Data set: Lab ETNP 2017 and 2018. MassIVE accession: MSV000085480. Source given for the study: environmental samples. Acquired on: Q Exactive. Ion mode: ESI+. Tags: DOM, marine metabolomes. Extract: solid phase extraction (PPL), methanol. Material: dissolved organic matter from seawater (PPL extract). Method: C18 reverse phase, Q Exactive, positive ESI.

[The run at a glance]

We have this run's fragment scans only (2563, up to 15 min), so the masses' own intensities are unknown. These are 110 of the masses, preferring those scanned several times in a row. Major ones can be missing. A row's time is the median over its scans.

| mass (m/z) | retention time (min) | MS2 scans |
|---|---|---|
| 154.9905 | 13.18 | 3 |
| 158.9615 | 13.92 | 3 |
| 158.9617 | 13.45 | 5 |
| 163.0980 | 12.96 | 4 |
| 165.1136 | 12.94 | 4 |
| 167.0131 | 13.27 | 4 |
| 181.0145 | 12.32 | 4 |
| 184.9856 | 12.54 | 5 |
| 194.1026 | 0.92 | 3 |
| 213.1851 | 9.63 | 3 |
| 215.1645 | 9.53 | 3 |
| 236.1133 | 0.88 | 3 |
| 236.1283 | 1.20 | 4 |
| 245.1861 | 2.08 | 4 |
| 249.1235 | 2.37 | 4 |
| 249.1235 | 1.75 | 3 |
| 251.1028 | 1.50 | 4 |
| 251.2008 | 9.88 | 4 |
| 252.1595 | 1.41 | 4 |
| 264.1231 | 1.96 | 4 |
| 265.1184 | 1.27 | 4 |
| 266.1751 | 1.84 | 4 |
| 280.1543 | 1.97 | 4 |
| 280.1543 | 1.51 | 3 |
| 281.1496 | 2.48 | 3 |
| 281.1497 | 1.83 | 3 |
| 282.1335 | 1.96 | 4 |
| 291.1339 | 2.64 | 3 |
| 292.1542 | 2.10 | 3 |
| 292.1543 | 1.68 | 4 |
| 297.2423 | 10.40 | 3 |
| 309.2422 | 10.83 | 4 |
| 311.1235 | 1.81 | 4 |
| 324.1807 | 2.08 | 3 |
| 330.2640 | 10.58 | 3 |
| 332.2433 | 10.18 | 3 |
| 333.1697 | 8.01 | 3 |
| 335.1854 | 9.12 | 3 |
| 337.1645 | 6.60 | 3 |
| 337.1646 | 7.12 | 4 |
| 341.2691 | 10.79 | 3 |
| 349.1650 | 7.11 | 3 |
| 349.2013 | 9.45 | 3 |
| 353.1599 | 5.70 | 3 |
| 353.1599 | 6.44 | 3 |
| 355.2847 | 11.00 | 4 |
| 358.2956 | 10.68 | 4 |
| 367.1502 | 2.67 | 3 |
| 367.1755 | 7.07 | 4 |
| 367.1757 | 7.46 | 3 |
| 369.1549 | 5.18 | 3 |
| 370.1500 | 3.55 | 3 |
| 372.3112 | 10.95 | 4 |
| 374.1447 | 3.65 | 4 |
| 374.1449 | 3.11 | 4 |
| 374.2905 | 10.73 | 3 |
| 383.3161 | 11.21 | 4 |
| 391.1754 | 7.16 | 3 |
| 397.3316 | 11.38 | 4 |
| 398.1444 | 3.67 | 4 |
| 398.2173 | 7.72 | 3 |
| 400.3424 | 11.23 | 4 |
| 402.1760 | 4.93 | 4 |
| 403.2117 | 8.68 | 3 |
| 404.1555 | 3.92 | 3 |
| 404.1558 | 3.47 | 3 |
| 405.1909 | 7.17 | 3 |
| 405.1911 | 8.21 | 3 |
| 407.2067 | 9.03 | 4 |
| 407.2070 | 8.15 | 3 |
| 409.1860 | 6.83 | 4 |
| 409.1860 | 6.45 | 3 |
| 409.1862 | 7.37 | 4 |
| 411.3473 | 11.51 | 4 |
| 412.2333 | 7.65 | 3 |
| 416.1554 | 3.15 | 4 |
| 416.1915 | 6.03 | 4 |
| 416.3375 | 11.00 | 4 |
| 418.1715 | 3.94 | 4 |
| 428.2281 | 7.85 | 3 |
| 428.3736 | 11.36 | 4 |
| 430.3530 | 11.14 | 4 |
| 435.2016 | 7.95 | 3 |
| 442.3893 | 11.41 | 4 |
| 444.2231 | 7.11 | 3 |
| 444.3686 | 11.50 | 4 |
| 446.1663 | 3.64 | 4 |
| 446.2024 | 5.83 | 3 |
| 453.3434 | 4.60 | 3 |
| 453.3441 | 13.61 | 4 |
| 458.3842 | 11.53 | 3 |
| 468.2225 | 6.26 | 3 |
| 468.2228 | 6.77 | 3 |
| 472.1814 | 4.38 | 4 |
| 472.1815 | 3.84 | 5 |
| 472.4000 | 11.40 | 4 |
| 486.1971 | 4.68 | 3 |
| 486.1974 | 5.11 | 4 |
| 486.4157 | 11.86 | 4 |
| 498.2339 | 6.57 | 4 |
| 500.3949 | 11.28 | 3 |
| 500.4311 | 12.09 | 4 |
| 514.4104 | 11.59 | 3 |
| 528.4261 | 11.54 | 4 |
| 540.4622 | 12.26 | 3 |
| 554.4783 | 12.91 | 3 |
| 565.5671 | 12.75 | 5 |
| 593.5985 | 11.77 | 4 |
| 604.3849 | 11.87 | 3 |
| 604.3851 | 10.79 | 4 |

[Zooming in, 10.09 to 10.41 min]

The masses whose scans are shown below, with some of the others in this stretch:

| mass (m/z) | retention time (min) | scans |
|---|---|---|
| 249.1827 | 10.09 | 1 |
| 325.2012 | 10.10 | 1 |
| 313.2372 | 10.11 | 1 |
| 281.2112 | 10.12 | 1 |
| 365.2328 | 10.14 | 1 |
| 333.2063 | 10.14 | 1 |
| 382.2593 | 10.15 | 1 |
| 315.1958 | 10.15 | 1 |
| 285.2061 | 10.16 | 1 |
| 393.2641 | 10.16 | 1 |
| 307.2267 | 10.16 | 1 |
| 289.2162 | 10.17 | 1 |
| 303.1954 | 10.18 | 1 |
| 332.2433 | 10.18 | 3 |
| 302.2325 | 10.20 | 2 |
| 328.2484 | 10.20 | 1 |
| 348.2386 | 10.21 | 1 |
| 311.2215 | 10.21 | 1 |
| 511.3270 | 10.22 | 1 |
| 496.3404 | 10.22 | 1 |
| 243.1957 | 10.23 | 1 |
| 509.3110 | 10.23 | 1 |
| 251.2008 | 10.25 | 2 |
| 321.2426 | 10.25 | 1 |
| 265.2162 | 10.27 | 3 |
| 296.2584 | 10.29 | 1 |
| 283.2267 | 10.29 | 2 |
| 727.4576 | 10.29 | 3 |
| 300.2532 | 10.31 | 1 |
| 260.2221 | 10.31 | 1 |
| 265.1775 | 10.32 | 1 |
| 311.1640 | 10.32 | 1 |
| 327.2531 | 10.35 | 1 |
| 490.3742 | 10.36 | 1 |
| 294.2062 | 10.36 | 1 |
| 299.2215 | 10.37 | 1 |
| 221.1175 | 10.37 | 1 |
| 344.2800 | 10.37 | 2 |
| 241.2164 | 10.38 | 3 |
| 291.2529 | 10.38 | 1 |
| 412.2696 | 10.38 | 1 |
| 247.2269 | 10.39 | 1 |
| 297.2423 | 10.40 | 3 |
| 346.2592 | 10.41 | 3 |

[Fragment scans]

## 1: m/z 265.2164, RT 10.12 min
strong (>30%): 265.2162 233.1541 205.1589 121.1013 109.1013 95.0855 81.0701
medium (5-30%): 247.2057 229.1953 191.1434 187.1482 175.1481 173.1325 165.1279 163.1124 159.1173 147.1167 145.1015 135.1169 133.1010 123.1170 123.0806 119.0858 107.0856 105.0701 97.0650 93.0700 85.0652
Peaks explained: 205.1589 C14H21O+, 135.1169 C10H15+, 121.1013 C9H13+, 109.1013 C8H13+, 95.0855 C7H11+, 81.0701 C6H9+. Composition C17H29O2+; not identified further.

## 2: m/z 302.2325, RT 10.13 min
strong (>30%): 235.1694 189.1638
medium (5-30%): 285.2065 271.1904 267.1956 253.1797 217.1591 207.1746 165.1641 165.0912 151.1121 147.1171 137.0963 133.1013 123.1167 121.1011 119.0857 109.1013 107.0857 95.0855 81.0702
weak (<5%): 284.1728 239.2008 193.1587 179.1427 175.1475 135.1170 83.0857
Composition C16H32NO4+; not identified further.

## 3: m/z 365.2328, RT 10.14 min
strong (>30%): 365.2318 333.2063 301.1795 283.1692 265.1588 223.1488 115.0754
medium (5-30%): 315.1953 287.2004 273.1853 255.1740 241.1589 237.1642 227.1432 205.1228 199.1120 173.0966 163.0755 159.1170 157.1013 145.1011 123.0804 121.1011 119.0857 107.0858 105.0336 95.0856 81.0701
Assigned ions: 333.2063 C20H29O4+, 301.1795 C19H25O3+, 283.1692 C19H23O2+, 265.1588 C19H21O+, 163.0755 C10H11O2+, 115.0754 C6H11O2+. Composition C21H33O5+; not identified further.

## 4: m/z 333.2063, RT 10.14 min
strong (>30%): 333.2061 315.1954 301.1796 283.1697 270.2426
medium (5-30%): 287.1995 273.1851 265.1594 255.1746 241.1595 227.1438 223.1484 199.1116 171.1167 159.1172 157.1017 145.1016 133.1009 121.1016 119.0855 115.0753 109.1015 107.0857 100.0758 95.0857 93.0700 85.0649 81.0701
Fragment formulas: 315.1954 C20H27O3+, 283.1697 C19H23O2+. Composition C20H29O4+; not identified further.

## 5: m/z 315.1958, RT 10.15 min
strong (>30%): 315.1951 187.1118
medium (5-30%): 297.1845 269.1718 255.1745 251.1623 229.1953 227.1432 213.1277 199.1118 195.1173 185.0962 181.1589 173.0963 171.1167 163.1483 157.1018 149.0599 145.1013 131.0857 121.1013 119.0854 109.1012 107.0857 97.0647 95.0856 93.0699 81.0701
Peaks explained: 297.1845 C20H25O2+, 187.1118 C13H15O+, 181.1589 C12H21O+. Composition C20H27O3+; not identified further.

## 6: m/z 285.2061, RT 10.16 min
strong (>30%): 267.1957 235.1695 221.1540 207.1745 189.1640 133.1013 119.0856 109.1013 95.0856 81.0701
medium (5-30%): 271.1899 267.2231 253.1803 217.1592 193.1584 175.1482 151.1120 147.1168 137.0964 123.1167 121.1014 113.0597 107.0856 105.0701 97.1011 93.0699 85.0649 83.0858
Assigned ions: 235.1695 C15H23O2+, 189.1640 C14H21+. Likely formula C16H28O4 ([M+H]+, ion C16H29O4+).

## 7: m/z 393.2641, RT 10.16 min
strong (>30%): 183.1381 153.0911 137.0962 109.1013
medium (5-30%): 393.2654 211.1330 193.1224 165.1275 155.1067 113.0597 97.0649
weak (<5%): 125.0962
Fragment formulas: 183.1381 C11H19O2+, 153.0911 C9H13O2+, 137.0962 C9H13O+, 109.1013 C8H13+. Composition C23H37O5+; not identified further.

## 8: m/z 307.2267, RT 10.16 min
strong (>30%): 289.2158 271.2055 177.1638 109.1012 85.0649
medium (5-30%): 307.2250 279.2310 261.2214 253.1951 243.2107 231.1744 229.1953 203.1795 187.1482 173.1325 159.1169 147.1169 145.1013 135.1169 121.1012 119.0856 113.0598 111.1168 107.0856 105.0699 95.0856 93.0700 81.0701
Assigned ions: 289.2158 C19H29O2+, 177.1638 C13H21+, 109.1012 C8H13+, 85.0649 C5H9O+. Composition C19H31O3+; not identified further.

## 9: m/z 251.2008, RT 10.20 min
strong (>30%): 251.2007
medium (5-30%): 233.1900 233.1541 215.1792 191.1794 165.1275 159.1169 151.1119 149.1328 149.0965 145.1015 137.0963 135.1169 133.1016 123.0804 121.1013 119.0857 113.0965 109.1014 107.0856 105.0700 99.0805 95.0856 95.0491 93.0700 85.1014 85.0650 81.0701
Fragment formulas: 123.0804 C8H11O+, 119.0857 C9H11+. Composition C16H27O2+; not identified further.

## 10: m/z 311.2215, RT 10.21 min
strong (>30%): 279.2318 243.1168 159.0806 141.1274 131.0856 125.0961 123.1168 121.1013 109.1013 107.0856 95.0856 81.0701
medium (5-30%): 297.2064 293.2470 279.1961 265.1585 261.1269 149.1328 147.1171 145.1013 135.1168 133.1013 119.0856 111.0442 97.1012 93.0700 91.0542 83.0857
Assigned product ions: 159.0806 C11H11O+, 141.1274 C9H17O+, 125.0961 C8H13O+, 109.1013 C8H13+, 95.0856 C7H11+, 81.0701 C6H9+. Tentative composition C18H31O4+.

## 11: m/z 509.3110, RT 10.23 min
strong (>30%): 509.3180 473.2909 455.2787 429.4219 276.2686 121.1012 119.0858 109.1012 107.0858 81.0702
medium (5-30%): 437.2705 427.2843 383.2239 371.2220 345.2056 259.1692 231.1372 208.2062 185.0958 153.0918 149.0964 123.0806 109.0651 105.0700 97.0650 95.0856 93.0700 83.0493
Assigned ions: 473.2909 C28H41O6+, 455.2787 C28H39O5+, 81.0702 C6H9+. Likely formula C28H44O8 ([M+H]+, ion C28H45O8+).

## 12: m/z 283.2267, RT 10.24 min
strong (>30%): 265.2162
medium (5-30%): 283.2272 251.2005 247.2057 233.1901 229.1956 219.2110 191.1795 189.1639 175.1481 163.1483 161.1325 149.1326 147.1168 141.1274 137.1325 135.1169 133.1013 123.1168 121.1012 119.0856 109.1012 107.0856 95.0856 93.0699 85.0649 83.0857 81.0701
Assigned product ions: 265.2162 C17H29O2+, 95.0856 C7H11+, 81.0701 C6H9+. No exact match. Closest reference: FA 18:2;O ([M+H]+ 297.2424), shifted by -14.0157 (-CH2). Likely C17H30O3, observed as [M+H]+. The scaffold is a hypothesis.

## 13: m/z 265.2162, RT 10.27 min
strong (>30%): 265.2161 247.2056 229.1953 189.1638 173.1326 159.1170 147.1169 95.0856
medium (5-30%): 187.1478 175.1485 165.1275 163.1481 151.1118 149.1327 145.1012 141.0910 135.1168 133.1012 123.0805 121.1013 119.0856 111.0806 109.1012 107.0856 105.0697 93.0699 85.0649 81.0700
Elutes with scan 12, and together they fit one molecule, C17H30O3, as [M+H]+ there and [M+H-H2O]+ here. So this ion is probably C17H29O2+.

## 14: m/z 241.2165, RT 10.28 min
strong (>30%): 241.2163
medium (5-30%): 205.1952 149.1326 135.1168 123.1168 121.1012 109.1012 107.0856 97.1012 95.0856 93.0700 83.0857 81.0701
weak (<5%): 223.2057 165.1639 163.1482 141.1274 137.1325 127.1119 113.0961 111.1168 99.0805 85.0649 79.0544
Fragments: 123.1168 C9H15+, 109.1012 C8H13+, 95.0856 C7H11+, 81.0701 C6H9+. Composition C15H29O2+; not identified further.

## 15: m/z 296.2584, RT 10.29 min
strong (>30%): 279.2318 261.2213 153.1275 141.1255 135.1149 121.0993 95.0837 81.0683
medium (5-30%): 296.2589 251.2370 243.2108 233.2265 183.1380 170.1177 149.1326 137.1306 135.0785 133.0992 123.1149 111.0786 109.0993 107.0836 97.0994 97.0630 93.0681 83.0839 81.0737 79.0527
Composition C18H34NO2+; not identified further. This scan alone may not settle the call. Much of the strong signal is not assigned to this ion.

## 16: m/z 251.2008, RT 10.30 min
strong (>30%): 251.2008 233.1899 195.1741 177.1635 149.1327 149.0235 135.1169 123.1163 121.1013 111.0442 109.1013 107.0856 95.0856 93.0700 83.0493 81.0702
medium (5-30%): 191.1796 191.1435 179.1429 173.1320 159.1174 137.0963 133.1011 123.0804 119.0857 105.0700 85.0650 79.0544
Peaks explained: 121.1013 C9H13+, 111.0442 C6H7O2+, 95.0856 C7H11+, 81.0702 C6H9+. Composition C16H27O2+; not identified further.

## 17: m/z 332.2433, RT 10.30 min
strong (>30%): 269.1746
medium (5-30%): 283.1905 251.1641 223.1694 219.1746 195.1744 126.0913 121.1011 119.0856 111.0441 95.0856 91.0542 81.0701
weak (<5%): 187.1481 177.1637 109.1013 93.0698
Assigned ions: 269.1746 C15H25O4+, 251.1641 C15H23O3+, 219.1746 C15H23O+, 195.1744 C13H23O+. Likely formula C17H30O5 ([M+NH4]+, ion C17H34NO5+).

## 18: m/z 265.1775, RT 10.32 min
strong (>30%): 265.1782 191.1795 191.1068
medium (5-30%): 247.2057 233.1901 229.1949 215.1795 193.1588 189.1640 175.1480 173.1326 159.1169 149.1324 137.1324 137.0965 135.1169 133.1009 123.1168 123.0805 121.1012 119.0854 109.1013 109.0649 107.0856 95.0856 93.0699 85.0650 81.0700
By mass alone: 137.1324 C10H17+, 123.1168 C9H15+, 109.1013 C8H13+, 95.0856 C7H11+, 81.0700 C6H9+.

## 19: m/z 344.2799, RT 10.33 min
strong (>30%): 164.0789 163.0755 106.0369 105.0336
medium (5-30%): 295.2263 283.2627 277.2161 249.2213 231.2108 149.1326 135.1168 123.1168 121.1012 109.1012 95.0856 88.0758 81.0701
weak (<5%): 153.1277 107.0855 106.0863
Likely formula C19H34O4 ([M+NH4]+, ion C19H38NO4+). This scan alone may not settle the call.

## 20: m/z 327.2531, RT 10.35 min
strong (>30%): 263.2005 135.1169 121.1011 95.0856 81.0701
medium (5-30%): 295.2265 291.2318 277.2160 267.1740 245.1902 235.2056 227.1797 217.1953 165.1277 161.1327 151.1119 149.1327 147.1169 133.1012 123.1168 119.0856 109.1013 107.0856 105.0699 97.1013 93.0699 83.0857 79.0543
Elutes with scan 19, and together they fit one molecule, C19H34O4, as [M+NH4]+ there and [M+H]+ here. Assigned ions: 263.2005 C17H27O2+, 95.0856 C7H11+, 81.0701 C6H9+. [M+H]+ of C19H34O4; a weak lead is dimethyl heptadec-8-enedioate, COC(=O)CCCCCCC=CCCCCCCCC(=O)OC or something close to it.
Possible structures for C19H34O4 [M+H]+ (probability):
- dimethyl heptadec-8-enedioate, COC(=O)CCCCCCC=CCCCCCCCC(=O)OC, p=32%
- not listed, p=68%

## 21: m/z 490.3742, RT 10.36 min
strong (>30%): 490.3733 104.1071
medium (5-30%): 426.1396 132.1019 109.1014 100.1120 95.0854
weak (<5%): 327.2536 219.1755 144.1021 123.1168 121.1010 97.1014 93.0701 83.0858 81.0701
[M+H]+ of C26H51NO7; a weak lead is LDGCC 16:0, CCCCCCCCCCCCCCCC(=O)OCC(O)COC(OCC[N+](C)(C)C)C(=O)[O-] or something close to it. This scan alone may not settle the call.

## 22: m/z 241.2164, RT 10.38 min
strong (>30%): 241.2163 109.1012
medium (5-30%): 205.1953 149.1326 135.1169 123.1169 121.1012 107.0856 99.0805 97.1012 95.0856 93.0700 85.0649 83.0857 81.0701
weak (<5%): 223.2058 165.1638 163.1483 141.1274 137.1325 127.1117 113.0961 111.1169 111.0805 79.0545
Assigned product ions: 109.1012 C8H13+, 95.0856 C7H11+, 81.0701 C6H9+. Composition C15H29O2+; not identified further.

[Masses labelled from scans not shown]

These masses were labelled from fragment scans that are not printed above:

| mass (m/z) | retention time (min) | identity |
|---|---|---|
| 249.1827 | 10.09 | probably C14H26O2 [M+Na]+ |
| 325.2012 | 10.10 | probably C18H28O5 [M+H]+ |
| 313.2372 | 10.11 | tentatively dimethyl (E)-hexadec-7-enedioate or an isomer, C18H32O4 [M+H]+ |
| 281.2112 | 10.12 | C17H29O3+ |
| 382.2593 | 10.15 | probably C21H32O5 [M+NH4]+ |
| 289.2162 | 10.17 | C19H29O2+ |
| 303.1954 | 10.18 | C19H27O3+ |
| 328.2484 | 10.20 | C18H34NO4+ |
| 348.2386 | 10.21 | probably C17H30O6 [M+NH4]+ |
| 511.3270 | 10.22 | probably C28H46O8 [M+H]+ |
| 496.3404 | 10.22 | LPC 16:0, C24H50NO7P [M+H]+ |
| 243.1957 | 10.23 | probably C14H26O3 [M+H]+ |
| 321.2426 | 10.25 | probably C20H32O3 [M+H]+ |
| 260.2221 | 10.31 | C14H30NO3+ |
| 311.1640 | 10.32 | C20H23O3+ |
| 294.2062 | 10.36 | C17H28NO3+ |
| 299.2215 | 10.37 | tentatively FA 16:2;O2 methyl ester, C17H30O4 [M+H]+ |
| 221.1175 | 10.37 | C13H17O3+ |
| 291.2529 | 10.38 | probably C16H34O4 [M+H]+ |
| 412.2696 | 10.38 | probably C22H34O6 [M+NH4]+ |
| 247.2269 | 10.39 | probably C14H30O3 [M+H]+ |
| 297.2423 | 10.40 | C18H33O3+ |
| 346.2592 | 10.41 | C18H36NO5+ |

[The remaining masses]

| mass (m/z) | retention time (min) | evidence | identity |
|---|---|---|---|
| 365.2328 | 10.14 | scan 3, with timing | probably [M+H]+ of the molecule that gives 382.2593 (C21H32O5) |
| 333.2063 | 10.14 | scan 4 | C20H29O4+ |
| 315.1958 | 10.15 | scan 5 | C20H27O3+ |
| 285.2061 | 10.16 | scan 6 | probably C16H28O4 [M+H]+ |
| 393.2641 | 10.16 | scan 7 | C23H37O5+ |
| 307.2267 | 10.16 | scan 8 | C19H31O3+ |
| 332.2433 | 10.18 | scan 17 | probably C17H30O5 [M+NH4]+ |
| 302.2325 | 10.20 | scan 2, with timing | probably [M+NH4]+ of the molecule that gives 285.2061 (C16H28O4) |
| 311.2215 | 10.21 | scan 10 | tentatively C18H31O4+ |
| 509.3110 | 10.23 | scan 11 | probably C28H44O8 [M+H]+ |
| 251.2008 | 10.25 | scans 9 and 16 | C16H27O2+ |
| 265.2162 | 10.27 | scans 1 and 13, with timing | probably [M+H-H2O]+ of the molecule that gives 283.2267 (C17H30O3) |
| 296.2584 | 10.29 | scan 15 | probably C18H34NO2+ (the spectrum may be mixed) |
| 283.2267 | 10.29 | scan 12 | probably C17H30O3 [M+H]+ |
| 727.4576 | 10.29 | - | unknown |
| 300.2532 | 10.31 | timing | probably [M+NH4]+ of the molecule that gives 283.2267 (C17H30O3) |
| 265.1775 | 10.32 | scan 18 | unknown |
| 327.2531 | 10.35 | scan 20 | tentatively dimethyl heptadec-8-enedioate or an isomer, C19H34O4 [M+H]+ |
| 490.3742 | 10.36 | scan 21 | tentatively LDGCC 16:0 or an isomer, C26H51NO7 [M+H]+ |
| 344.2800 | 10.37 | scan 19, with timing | probably [M+NH4]+ of the molecule that gives 327.2531 (tentatively dimethyl heptadec-8-enedioate or an isomer) |
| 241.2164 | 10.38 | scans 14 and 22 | C15H29O2+ |

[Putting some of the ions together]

- At 10.15 min, 2 masses probably come from one molecule, C21H32O5: 382.2593 [M+NH4]+ and 365.2328 [M+H]+.
- At 10.16 min, 2 masses probably come from one molecule, C16H28O4: 285.2061 [M+H]+ and 302.2325 [M+NH4]+.
- At 10.29 min, 3 masses probably come from one molecule, C17H30O3: 283.2267 [M+H]+, 300.2532 [M+NH4]+ and 265.2162 [M+H-H2O]+.
- At 10.35 min, 2 masses probably come from one molecule, tentatively dimethyl heptadec-8-enedioate or an isomer (C19H34O4): 327.2531 [M+H]+ and 344.2800 [M+NH4]+.